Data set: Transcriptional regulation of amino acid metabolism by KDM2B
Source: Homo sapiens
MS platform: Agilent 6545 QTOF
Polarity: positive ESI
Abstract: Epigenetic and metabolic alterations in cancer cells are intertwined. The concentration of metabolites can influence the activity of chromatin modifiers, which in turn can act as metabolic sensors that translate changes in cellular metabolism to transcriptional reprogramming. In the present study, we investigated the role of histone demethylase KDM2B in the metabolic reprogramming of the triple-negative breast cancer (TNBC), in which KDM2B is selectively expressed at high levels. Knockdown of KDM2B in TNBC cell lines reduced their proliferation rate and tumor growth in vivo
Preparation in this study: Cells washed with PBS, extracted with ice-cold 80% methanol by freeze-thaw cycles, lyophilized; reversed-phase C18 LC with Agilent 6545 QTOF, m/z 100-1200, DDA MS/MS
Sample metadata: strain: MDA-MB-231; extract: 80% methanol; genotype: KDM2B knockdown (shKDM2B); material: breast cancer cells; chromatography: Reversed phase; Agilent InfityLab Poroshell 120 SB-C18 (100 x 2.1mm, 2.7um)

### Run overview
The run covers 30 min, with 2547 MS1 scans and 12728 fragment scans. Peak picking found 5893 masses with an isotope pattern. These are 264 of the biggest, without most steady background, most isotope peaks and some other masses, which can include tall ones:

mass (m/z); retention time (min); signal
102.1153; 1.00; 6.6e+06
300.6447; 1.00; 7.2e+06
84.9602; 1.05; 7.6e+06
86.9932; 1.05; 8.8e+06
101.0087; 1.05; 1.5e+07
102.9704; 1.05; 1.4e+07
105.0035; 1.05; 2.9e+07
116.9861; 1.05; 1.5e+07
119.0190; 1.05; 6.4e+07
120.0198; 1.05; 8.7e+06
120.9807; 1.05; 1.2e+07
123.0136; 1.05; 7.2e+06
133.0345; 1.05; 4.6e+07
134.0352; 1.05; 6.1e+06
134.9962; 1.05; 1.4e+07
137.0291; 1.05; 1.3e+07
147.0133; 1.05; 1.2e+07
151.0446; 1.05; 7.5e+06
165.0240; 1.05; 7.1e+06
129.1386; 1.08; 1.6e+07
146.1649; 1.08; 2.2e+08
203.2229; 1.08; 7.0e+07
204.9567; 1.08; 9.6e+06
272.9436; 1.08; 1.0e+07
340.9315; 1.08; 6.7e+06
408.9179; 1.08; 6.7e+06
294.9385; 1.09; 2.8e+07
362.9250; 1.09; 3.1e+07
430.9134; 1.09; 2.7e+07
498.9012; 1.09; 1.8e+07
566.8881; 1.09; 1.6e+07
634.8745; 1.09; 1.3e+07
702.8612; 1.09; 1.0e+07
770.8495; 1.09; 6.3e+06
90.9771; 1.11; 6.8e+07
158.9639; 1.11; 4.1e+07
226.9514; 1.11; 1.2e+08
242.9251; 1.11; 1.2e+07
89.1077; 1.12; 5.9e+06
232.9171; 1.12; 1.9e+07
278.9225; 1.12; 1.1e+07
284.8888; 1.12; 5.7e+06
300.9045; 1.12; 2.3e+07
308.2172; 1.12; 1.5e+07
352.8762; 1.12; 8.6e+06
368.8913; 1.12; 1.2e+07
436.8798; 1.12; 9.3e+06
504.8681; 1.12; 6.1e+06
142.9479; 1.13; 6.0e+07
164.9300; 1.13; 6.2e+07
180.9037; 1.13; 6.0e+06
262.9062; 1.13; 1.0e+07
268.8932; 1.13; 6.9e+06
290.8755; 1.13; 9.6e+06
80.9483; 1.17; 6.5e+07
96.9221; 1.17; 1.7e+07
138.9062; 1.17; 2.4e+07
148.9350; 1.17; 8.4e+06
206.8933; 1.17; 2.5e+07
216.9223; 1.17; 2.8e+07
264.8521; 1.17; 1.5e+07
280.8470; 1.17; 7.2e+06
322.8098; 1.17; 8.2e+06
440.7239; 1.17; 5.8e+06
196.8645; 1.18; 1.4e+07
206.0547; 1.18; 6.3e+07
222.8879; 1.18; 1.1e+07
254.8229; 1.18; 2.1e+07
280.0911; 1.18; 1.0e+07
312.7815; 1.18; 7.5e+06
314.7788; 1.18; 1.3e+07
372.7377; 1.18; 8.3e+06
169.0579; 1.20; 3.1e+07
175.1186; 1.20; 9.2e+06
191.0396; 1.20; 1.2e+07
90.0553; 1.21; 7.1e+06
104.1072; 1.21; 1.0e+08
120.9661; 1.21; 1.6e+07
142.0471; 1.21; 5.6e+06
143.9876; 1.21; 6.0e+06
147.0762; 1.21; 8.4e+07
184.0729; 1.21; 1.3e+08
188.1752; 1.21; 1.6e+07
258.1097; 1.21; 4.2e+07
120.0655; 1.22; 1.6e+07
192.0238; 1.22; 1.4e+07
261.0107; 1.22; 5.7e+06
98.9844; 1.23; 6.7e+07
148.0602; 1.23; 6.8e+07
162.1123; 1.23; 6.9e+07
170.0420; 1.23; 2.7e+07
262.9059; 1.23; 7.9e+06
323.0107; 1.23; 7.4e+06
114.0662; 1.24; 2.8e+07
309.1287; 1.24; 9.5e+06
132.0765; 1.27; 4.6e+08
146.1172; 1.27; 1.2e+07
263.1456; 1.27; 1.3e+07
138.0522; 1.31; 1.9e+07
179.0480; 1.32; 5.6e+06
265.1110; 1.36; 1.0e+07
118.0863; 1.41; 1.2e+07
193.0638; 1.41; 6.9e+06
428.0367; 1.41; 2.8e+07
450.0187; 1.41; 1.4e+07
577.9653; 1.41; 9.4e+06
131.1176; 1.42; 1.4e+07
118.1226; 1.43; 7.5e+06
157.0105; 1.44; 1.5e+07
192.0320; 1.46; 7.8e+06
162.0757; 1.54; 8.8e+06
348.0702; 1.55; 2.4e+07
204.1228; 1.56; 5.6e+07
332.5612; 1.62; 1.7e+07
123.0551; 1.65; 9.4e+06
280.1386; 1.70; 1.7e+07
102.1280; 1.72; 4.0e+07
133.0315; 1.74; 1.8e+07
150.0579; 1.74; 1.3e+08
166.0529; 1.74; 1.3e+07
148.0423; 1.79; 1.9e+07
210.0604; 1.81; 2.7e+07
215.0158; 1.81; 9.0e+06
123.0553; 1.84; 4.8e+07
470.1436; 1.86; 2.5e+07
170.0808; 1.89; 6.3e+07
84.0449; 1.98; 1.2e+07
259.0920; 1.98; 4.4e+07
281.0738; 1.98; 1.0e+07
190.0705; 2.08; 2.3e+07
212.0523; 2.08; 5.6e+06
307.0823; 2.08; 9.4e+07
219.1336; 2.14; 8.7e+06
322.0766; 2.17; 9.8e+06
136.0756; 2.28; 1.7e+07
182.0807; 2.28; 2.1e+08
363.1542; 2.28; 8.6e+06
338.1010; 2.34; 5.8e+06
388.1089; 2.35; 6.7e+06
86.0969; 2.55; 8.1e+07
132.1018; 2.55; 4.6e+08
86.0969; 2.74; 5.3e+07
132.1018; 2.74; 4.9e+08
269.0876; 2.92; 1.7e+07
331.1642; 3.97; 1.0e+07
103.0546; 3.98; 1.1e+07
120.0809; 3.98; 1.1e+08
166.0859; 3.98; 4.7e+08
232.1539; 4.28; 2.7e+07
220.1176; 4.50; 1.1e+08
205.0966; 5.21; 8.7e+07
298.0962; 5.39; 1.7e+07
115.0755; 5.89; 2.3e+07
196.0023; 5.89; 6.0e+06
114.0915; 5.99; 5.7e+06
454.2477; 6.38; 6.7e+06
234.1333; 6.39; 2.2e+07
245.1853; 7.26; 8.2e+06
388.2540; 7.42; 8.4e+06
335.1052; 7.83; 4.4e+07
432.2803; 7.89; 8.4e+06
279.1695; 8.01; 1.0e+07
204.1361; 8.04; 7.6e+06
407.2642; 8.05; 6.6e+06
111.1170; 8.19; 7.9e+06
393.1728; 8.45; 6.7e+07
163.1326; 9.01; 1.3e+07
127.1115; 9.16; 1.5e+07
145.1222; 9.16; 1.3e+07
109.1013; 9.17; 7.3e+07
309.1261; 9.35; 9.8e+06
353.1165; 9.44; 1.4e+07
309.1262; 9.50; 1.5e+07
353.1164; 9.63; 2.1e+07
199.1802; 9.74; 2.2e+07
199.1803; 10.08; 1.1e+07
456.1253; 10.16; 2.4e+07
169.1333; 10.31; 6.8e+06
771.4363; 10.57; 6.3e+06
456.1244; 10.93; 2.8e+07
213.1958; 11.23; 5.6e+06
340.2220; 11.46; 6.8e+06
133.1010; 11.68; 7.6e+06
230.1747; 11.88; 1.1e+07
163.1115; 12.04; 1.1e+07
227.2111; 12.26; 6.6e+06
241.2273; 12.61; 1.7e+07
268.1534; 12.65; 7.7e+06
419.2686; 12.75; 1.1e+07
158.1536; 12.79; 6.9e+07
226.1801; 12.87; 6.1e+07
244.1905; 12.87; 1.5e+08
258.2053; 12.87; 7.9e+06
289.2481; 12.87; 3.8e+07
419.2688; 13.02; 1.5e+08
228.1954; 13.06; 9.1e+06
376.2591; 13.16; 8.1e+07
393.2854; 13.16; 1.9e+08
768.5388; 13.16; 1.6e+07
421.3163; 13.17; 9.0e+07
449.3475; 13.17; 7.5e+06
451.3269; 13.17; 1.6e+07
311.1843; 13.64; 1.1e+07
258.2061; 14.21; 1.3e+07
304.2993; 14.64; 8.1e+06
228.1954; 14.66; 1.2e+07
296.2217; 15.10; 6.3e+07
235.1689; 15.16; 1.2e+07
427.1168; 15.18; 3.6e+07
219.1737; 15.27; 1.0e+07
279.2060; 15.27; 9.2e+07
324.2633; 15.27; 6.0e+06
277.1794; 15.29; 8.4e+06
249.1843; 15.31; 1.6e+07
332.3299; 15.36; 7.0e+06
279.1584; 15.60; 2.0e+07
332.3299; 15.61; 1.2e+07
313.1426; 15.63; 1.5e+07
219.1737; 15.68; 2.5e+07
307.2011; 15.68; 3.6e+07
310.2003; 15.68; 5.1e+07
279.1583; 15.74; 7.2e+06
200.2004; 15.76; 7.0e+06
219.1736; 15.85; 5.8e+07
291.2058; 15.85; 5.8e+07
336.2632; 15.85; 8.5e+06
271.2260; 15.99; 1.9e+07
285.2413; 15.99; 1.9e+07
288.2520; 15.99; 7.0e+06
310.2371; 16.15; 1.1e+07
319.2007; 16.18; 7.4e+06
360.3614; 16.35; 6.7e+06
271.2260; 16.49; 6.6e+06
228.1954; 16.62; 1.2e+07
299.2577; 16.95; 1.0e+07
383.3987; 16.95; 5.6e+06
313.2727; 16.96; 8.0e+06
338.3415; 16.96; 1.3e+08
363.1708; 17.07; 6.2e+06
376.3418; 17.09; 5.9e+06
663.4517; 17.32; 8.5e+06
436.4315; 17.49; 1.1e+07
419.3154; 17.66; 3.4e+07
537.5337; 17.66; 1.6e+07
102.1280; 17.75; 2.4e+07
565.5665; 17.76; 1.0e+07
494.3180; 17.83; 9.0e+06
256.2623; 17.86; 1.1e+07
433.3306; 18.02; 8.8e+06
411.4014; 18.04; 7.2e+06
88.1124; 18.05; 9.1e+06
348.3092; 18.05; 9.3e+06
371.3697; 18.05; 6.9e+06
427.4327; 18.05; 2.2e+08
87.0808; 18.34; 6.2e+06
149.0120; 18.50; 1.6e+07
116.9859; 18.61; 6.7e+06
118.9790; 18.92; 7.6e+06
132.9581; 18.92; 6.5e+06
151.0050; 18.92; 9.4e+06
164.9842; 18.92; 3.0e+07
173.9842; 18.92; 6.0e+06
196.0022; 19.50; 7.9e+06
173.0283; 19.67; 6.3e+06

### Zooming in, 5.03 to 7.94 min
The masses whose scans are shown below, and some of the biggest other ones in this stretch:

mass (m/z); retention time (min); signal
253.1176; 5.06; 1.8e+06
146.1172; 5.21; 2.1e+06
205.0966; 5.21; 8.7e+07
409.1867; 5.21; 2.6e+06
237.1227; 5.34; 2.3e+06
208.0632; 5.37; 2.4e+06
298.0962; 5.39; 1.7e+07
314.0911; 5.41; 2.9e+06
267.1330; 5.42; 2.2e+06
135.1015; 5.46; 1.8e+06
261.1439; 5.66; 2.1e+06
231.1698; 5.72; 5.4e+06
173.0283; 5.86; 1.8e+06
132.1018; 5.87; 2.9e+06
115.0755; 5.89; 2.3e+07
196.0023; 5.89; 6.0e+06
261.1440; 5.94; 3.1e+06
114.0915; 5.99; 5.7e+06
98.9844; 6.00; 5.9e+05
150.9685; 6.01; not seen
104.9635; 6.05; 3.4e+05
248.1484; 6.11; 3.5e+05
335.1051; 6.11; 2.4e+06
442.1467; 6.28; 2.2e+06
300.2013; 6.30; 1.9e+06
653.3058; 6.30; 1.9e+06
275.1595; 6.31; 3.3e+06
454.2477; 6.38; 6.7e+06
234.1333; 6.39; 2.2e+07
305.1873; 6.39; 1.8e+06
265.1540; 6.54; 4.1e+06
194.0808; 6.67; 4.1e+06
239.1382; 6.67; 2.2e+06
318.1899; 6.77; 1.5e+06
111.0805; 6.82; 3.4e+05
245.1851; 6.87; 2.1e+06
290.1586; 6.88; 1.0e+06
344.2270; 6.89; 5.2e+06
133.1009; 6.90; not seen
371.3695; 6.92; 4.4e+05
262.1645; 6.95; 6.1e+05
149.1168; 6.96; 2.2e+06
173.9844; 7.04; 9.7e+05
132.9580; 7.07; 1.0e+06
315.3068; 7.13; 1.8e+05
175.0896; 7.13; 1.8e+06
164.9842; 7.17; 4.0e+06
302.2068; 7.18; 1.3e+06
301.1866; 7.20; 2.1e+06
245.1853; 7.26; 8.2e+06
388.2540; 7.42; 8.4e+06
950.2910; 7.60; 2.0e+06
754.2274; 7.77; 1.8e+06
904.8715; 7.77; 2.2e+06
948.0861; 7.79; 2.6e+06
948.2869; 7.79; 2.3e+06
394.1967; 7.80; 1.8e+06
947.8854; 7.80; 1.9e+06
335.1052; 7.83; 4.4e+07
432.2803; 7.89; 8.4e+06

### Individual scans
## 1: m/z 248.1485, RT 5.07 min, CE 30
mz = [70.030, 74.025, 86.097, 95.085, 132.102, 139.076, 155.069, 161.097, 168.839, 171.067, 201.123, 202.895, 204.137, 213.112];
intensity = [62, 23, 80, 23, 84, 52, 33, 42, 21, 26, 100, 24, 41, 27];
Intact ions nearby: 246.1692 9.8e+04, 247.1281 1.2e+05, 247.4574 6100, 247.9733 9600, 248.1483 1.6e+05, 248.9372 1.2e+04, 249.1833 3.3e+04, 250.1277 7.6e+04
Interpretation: Likely formula C11H21NO5 ([M+H]+, ion C11H22NO5+).
Candidates for C11H21NO5 [M+H]+, with the chance of each: CC(C)CC(NC(=O)OC(C)(C)CO)C(=O)O (in silico) (0.10) | not listed (0.90)
Peaks: 171.067: C8H11O4+ | 139.076: C8H11O2+ | 132.102: C6H14NO2+ loss of C5H8O3 | 95.085: C7H11+ loss of C4H11NO5 | 86.097: C5H12N+ loss of C6H10O5 | 74.025: C2H4NO2+ loss of C9H18O3 | 70.030: C3H4NO+ loss of C8H18O4

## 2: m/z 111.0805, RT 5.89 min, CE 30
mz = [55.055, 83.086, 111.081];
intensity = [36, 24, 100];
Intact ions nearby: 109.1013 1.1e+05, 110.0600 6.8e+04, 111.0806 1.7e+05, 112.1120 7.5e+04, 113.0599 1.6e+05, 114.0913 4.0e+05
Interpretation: Tentative composition C7H11O+.
Peaks: 111.081: C7H11O+ precursor | 83.086: C6H11+ loss of CO | 55.055: C4H7+ loss of C3H4O

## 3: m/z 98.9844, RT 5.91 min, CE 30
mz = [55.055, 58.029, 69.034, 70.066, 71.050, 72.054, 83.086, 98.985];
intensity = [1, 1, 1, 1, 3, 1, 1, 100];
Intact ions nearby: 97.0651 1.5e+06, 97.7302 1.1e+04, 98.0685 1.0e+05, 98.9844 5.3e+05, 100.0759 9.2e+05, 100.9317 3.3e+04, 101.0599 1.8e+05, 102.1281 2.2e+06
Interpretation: No confident formula. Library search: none.

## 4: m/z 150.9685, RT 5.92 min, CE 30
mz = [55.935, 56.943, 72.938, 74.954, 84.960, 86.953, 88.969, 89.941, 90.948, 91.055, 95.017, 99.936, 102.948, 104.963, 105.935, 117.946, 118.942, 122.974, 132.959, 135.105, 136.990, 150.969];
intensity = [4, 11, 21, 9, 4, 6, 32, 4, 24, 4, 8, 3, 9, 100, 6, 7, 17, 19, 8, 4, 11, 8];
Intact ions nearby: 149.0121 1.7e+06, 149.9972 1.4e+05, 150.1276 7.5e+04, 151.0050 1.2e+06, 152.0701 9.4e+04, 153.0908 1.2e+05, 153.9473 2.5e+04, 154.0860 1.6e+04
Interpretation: Likely inorganic or metal-containing ion.

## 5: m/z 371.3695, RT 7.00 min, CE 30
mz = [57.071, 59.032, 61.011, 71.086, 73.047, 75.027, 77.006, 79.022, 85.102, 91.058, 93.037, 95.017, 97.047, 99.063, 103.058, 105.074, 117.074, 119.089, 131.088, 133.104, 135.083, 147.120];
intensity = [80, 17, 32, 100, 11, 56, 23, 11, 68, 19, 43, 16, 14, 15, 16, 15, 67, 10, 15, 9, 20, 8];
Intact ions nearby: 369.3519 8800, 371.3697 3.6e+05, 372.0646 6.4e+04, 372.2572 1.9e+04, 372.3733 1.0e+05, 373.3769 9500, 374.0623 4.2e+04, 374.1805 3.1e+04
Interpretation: Fragments with one fitting formula: 85.102 C6H13+, 71.086 C5H11+. No confident formula. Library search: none.

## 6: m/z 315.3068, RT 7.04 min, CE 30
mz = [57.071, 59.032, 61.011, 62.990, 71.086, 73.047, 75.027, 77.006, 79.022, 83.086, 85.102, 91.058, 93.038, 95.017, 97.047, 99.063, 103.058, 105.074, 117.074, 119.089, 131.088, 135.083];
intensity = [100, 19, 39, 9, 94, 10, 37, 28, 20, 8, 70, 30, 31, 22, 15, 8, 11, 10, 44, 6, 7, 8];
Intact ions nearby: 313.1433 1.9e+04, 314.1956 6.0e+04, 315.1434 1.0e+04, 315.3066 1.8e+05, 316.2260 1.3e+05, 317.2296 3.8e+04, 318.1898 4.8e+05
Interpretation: Fragments with one fitting formula: 85.102 C6H13+, 83.086 C6H11+, 71.086 C5H11+. No confident formula. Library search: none.

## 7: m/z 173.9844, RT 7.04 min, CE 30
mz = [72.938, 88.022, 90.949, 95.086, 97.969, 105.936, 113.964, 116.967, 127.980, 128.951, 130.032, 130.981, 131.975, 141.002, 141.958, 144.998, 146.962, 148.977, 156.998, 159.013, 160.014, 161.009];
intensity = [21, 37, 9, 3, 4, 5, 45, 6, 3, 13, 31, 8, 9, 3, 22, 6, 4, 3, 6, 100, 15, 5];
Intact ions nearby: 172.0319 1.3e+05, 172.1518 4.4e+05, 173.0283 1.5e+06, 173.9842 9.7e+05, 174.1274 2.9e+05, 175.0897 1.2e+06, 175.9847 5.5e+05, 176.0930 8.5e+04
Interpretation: Likely inorganic or metal-containing ion.

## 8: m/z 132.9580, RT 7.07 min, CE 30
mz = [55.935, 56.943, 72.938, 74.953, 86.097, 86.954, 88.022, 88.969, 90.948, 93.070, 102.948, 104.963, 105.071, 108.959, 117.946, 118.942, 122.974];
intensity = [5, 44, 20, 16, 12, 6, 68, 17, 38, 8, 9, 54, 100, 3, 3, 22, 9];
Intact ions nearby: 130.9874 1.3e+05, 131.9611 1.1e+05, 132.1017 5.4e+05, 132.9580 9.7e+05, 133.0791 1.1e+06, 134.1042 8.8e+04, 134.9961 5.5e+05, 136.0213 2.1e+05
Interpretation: Likely inorganic or metal-containing ion. A better scan would help confirm this. The spectrum may be mixed.

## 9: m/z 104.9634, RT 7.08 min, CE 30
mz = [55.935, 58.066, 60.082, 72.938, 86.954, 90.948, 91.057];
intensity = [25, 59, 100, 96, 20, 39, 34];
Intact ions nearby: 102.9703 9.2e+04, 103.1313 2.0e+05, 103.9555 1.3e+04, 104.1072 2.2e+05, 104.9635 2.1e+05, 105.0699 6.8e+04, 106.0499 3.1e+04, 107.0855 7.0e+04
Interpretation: Reads as iron adduct ion (FeCH5O2+).

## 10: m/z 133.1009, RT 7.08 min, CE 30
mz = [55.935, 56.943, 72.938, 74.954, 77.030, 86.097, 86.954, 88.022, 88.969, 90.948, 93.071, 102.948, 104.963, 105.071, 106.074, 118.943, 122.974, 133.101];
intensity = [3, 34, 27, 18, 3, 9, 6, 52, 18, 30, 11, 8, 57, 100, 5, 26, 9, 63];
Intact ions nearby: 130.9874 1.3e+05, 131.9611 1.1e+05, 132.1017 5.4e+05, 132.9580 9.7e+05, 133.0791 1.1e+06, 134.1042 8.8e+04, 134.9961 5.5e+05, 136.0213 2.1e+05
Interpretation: Composition C10H13+; not identified further. Much of the strong signal is not assigned to this ion.

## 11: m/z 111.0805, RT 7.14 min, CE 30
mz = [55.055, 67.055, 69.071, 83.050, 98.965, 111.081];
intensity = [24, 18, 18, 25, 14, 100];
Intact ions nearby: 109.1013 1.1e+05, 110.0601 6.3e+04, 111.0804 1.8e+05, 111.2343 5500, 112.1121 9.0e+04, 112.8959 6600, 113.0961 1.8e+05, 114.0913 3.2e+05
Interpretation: Tentative composition C7H11O+.
Candidates for C7H10O [M+H]+, with the chance of each: 2-[(E)-prop-1-enyl]cyclopropane-1-carbaldehyde, CC=CC1CC1C=O (0.07) | 3-(2-methylcyclopropyl)prop-2-enal, CC1CC1C=CC=O (0.06) | 3-methyl-2,5-dihydrooxepine, CC1=CCC=COC1 (0.04) | not listed (0.83)
Peaks: 111.081: C7H11O+ precursor | 83.050: C5H7O+ loss of C2H4 | 69.071: C5H9+ loss of C2H2O | 67.055: C5H7+ loss of C2H4O | 55.055: C4H7+ loss of C3H4O

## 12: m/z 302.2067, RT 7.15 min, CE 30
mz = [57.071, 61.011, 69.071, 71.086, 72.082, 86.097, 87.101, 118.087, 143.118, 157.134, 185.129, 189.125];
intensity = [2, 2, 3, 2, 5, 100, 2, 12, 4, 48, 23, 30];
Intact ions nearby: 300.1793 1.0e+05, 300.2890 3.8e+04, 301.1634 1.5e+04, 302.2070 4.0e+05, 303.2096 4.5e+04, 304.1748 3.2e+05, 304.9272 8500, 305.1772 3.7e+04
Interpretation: [M+H]+ of C14H27N3O4; a weak lead is Ala-Ile-Val, CCC(C)C(NC(=O)C(C)N)C(=O)NC(C(=O)O)C(C)C or something close to it.
Peaks: 189.125: C8H17N2O3+ loss of C6H11NO | 185.129: C9H17N2O2+ loss of C5H11NO2 | 157.134: C8H17N2O+ loss of C6H11NO3 | 143.118: C7H15N2O+ loss of C7H13NO3 | 118.087: C5H12NO2+ loss of C9H16N2O2 | 86.097: C5H12N+ | 72.082: C4H10N+

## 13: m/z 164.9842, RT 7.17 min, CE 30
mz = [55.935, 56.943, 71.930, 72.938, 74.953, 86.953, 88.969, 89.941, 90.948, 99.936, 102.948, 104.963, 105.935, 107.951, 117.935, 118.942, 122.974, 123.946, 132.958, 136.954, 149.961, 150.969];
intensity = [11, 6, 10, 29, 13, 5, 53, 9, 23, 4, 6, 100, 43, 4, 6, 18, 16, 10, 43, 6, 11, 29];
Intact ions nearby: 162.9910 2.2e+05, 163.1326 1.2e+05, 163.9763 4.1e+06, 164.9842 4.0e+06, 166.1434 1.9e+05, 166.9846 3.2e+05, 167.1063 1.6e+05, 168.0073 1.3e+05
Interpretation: Likely inorganic or metal-containing ion.

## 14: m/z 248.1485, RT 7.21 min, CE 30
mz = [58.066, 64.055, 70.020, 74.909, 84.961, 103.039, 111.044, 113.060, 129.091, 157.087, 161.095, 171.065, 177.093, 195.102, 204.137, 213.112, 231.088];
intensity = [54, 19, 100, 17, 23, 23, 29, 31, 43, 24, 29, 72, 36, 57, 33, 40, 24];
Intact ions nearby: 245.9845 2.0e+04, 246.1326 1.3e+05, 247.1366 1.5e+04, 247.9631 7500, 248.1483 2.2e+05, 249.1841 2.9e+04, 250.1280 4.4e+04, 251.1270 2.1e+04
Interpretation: Tentative composition C11H22NO5+. A better scan would help confirm this.

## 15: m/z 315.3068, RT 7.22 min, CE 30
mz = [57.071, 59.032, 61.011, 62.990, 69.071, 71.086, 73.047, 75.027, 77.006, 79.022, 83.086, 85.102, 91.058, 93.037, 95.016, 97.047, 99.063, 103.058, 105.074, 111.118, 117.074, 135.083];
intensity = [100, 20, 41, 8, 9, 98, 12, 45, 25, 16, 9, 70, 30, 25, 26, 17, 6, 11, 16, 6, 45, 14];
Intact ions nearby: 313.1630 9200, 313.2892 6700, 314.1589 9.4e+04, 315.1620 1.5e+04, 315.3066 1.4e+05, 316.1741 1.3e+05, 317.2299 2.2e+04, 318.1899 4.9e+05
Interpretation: Fragments with one fitting formula: 111.118 C8H15+, 85.102 C6H13+, 83.086 C6H11+, 71.086 C5H11+. No confident formula. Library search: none.

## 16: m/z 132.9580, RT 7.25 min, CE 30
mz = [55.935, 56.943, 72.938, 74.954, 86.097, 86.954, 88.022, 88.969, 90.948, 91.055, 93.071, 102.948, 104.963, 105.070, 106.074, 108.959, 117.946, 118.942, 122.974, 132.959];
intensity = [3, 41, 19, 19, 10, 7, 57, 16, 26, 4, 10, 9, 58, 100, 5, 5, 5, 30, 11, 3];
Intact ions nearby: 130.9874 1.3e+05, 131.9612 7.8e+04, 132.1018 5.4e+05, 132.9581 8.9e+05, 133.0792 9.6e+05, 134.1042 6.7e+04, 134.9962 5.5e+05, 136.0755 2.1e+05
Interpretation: Likely inorganic or metal-containing ion. A better scan would help confirm this. The spectrum may be mixed.

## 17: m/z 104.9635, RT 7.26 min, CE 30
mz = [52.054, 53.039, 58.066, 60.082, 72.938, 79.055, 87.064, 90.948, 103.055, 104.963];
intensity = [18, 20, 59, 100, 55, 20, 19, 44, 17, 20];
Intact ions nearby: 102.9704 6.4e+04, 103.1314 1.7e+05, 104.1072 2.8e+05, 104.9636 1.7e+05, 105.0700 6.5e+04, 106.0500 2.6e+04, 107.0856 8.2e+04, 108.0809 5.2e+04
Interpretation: Reads as iron adduct ion (FeCH5O2+).

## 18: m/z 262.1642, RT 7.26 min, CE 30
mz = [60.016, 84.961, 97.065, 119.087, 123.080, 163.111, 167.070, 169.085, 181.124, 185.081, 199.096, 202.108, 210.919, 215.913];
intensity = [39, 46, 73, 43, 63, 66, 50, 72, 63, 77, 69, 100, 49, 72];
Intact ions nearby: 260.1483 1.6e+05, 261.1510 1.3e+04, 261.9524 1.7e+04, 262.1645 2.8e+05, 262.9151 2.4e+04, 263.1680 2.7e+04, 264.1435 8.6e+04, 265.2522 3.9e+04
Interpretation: Tentative composition C12H24NO5+.
Candidates for C12H20O5 [M+NH4]+, with the chance of each: CCCC1OC(=O)C(O)CCC=CC(O)C1O (0.25) | CC(C)C1OC(=O)CCC(O)C=CC(O)C1O (0.04) | not listed (0.71)
Peaks: 202.108: C9H16NO4+ loss of C3H8O | 185.081: C9H13O4+ | 181.124: C11H17O2+ | 167.070: C9H11O3+ | 123.080: C8H11O+ | 119.087: C9H11+ | 97.065: C6H9O+ loss of C6H15NO4

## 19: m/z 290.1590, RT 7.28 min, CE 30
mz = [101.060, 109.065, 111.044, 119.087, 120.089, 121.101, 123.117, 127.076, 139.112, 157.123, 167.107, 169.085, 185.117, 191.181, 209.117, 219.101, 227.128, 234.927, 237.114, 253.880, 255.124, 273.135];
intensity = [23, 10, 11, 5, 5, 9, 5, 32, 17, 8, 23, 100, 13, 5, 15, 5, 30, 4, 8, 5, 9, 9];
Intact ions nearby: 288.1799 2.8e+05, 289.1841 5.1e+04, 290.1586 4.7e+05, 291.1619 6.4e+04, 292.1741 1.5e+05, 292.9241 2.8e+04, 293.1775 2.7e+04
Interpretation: Likely formula C13H20O6 ([M+NH4]+, ion C13H24NO6+).
Candidates for C13H20O6 [M+NH4]+, with the chance of each: 6,8-dioxotridecanedioic acid, O=C(O)CCCCC(=O)CC(=O)CCCCC(=O)O (0.05) | CCC1CC(=O)OC(C)CC(=O)OC(C)CC(=O)O1 (0.03) | CC(C)(CC(=O)CC(=O)CC(C)(C)C(=O)O)C(=O)O (in silico) (0.03) | not listed (0.89)
Peaks: 273.135: C13H21O6+ loss of NH3 | 255.124: C13H19O5+ loss of H2O + NH3 | 227.128: C12H19O4+ loss of CH5NO2 | 209.117: C12H17O3+ | 167.107: C10H15O2+ loss of C3H9NO4 | 157.123: C9H17O2+ loss of C4H7NO4 | 139.112: C9H15O+ loss of C4H9NO5 | 127.076: C7H11O2+ loss of C6H13NO4 | 123.117: C9H15+ loss of C4H9NO6 | 121.101: C9H13+ loss of C4H11NO6 | 119.087: C9H11+ | 111.044: C6H7O2+ loss of C7H17NO4 | 109.065: C7H9O+ loss of C6H15NO5 | 101.060: C5H9O2+ loss of C8H15NO4

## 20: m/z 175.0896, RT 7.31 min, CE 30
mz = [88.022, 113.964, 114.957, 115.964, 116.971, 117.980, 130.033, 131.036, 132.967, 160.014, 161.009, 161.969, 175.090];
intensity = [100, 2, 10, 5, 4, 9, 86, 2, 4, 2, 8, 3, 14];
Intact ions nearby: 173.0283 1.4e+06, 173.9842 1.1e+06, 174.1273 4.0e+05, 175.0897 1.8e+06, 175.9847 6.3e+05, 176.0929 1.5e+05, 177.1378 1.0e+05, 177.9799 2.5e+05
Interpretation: Likely formula C7H14N2OS ([M+H]+, ion C7H15N2OS+).
Candidates for C7H14N2OS [M+H]+, with the chance of each: N,N-dimethylmorpholine-4-carbothioamide, CN(C)C(=S)N1CCOCC1 (0.37) | not listed (0.63)
Peaks: 175.090: C7H15N2OS+ precursor | 130.033: C5H8NOS+ loss of C2H7N | 88.022: C3H6NS+ loss of C4H9NO

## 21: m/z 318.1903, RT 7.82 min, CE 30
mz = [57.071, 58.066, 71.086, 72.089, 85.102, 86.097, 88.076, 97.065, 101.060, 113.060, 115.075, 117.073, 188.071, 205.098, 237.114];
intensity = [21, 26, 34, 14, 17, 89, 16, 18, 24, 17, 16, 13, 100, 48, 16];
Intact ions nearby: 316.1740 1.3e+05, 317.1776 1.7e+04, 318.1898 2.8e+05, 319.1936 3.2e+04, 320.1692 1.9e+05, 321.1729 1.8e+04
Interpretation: Tentative composition C15H28NO6+. A better scan would help confirm this.
Peaks: 115.075: C6H11O2+ | 113.060: C6H9O2+ | 101.060: C5H9O2+ | 97.065: C6H9O+ | 88.076: C4H10NO+ | 86.097: C5H12N+ | 85.102: C6H13+ | 71.086: C5H11+ | 58.066: C3H8N+ | 57.071: C4H9+

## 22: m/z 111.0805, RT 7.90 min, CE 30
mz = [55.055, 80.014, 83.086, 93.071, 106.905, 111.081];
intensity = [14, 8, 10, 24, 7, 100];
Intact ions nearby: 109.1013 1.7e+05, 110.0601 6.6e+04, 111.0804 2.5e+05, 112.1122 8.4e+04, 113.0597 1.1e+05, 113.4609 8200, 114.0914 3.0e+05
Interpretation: Tentative composition C7H11O+.
Candidates for C7H10O [M+H]+, with the chance of each: 2,4-dimethylcyclopent-3-en-1-one, CC1=CC(C)C(=O)C1 (0.26) | 2-methyl-4-methylidenecyclopentan-1-one, C=C1CC(=O)C(C)C1 (0.10) | 2,3-dimethylcyclopent-3-en-1-one, CC1=CCC(=O)C1C (0.09) | not listed (0.55)
Peaks: 111.081: C7H11O+ precursor | 93.071: C7H9+ loss of H2O | 83.086: C6H11+ loss of CO | 55.055: C4H7+ loss of C3H4O

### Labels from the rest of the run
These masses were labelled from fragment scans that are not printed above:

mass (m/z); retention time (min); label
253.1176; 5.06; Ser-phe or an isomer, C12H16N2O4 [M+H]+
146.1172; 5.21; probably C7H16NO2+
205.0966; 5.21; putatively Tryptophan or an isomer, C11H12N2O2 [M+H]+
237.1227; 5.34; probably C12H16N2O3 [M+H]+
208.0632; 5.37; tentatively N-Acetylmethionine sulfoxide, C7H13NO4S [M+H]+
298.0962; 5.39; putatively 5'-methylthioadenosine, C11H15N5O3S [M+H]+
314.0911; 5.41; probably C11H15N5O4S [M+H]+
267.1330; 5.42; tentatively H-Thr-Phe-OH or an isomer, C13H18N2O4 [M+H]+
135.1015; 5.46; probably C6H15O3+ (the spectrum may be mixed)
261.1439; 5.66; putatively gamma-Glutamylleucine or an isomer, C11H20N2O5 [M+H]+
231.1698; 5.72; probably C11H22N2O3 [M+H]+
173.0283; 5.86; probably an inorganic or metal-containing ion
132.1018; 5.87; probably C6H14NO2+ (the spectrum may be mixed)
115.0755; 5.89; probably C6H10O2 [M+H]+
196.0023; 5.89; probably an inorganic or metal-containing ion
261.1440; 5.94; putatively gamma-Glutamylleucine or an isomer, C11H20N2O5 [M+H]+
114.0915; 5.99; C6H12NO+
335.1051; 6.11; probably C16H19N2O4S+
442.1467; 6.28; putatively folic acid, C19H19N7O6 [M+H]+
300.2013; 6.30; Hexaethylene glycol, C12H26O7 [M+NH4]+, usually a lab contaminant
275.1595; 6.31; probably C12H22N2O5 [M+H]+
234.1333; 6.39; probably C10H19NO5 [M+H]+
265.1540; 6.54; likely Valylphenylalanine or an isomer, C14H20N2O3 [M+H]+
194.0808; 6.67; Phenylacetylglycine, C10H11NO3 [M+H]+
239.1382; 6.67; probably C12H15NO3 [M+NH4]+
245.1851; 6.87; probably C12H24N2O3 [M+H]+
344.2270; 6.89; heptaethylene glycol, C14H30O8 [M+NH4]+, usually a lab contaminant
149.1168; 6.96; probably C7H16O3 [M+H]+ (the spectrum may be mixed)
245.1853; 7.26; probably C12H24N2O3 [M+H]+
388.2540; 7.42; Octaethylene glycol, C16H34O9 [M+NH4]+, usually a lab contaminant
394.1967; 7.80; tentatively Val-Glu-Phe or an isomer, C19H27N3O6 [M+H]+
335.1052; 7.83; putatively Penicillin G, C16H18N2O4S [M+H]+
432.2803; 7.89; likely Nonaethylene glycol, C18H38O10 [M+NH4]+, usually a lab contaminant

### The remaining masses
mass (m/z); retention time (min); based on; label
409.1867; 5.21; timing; probably [2M+H]+ of the molecule that gives 205.0966 (putatively Tryptophan or an isomer)
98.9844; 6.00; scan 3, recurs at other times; unlabelled (perhaps background, or a peak's tail)
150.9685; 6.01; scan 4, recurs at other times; probably an inorganic or metal-containing ion (not in the survey scan, so doubtful) (perhaps background, or a peak's tail)
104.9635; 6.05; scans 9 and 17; probably an iron adduct ion
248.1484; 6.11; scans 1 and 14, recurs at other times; probably C11H21NO5 [M+H]+ (perhaps background, or a peak's tail)
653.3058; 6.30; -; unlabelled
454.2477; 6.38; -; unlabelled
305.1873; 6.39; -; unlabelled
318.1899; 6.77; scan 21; tentatively C15H28NO6+
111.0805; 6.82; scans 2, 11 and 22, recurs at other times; tentatively C7H11O+ (perhaps background, or a peak's tail)
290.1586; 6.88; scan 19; probably C13H20O6 [M+NH4]+
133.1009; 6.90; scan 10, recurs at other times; probably C10H13+ (the spectrum may be mixed) (not in the survey scan, so doubtful) (perhaps background, or a peak's tail)
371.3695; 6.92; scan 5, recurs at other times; unlabelled (perhaps background, or a peak's tail)
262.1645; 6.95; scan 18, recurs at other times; tentatively C12H24NO5+ (perhaps background, or a peak's tail)
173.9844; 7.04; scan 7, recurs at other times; probably an inorganic or metal-containing ion (perhaps background, or a peak's tail)
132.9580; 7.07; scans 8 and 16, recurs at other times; probably an inorganic or metal-containing ion (perhaps background, or a peak's tail)
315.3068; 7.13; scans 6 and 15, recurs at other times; unlabelled (perhaps background, or a peak's tail)
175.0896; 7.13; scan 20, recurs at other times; probably C7H14N2OS [M+H]+ (perhaps background, or a peak's tail)
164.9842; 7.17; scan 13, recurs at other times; probably an inorganic or metal-containing ion (perhaps background, or a peak's tail)
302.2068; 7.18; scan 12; tentatively Ala-Ile-Val or an isomer, C14H27N3O4 [M+H]+
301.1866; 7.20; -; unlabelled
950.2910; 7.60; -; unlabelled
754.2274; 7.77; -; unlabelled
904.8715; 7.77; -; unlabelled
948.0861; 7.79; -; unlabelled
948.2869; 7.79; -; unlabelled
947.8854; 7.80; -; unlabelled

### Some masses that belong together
- At 5.21 min, 2 masses probably come from one molecule, putatively Tryptophan or an isomer (C11H12N2O2): 205.0966 [M+H]+ and 409.1867 [2M+H]+.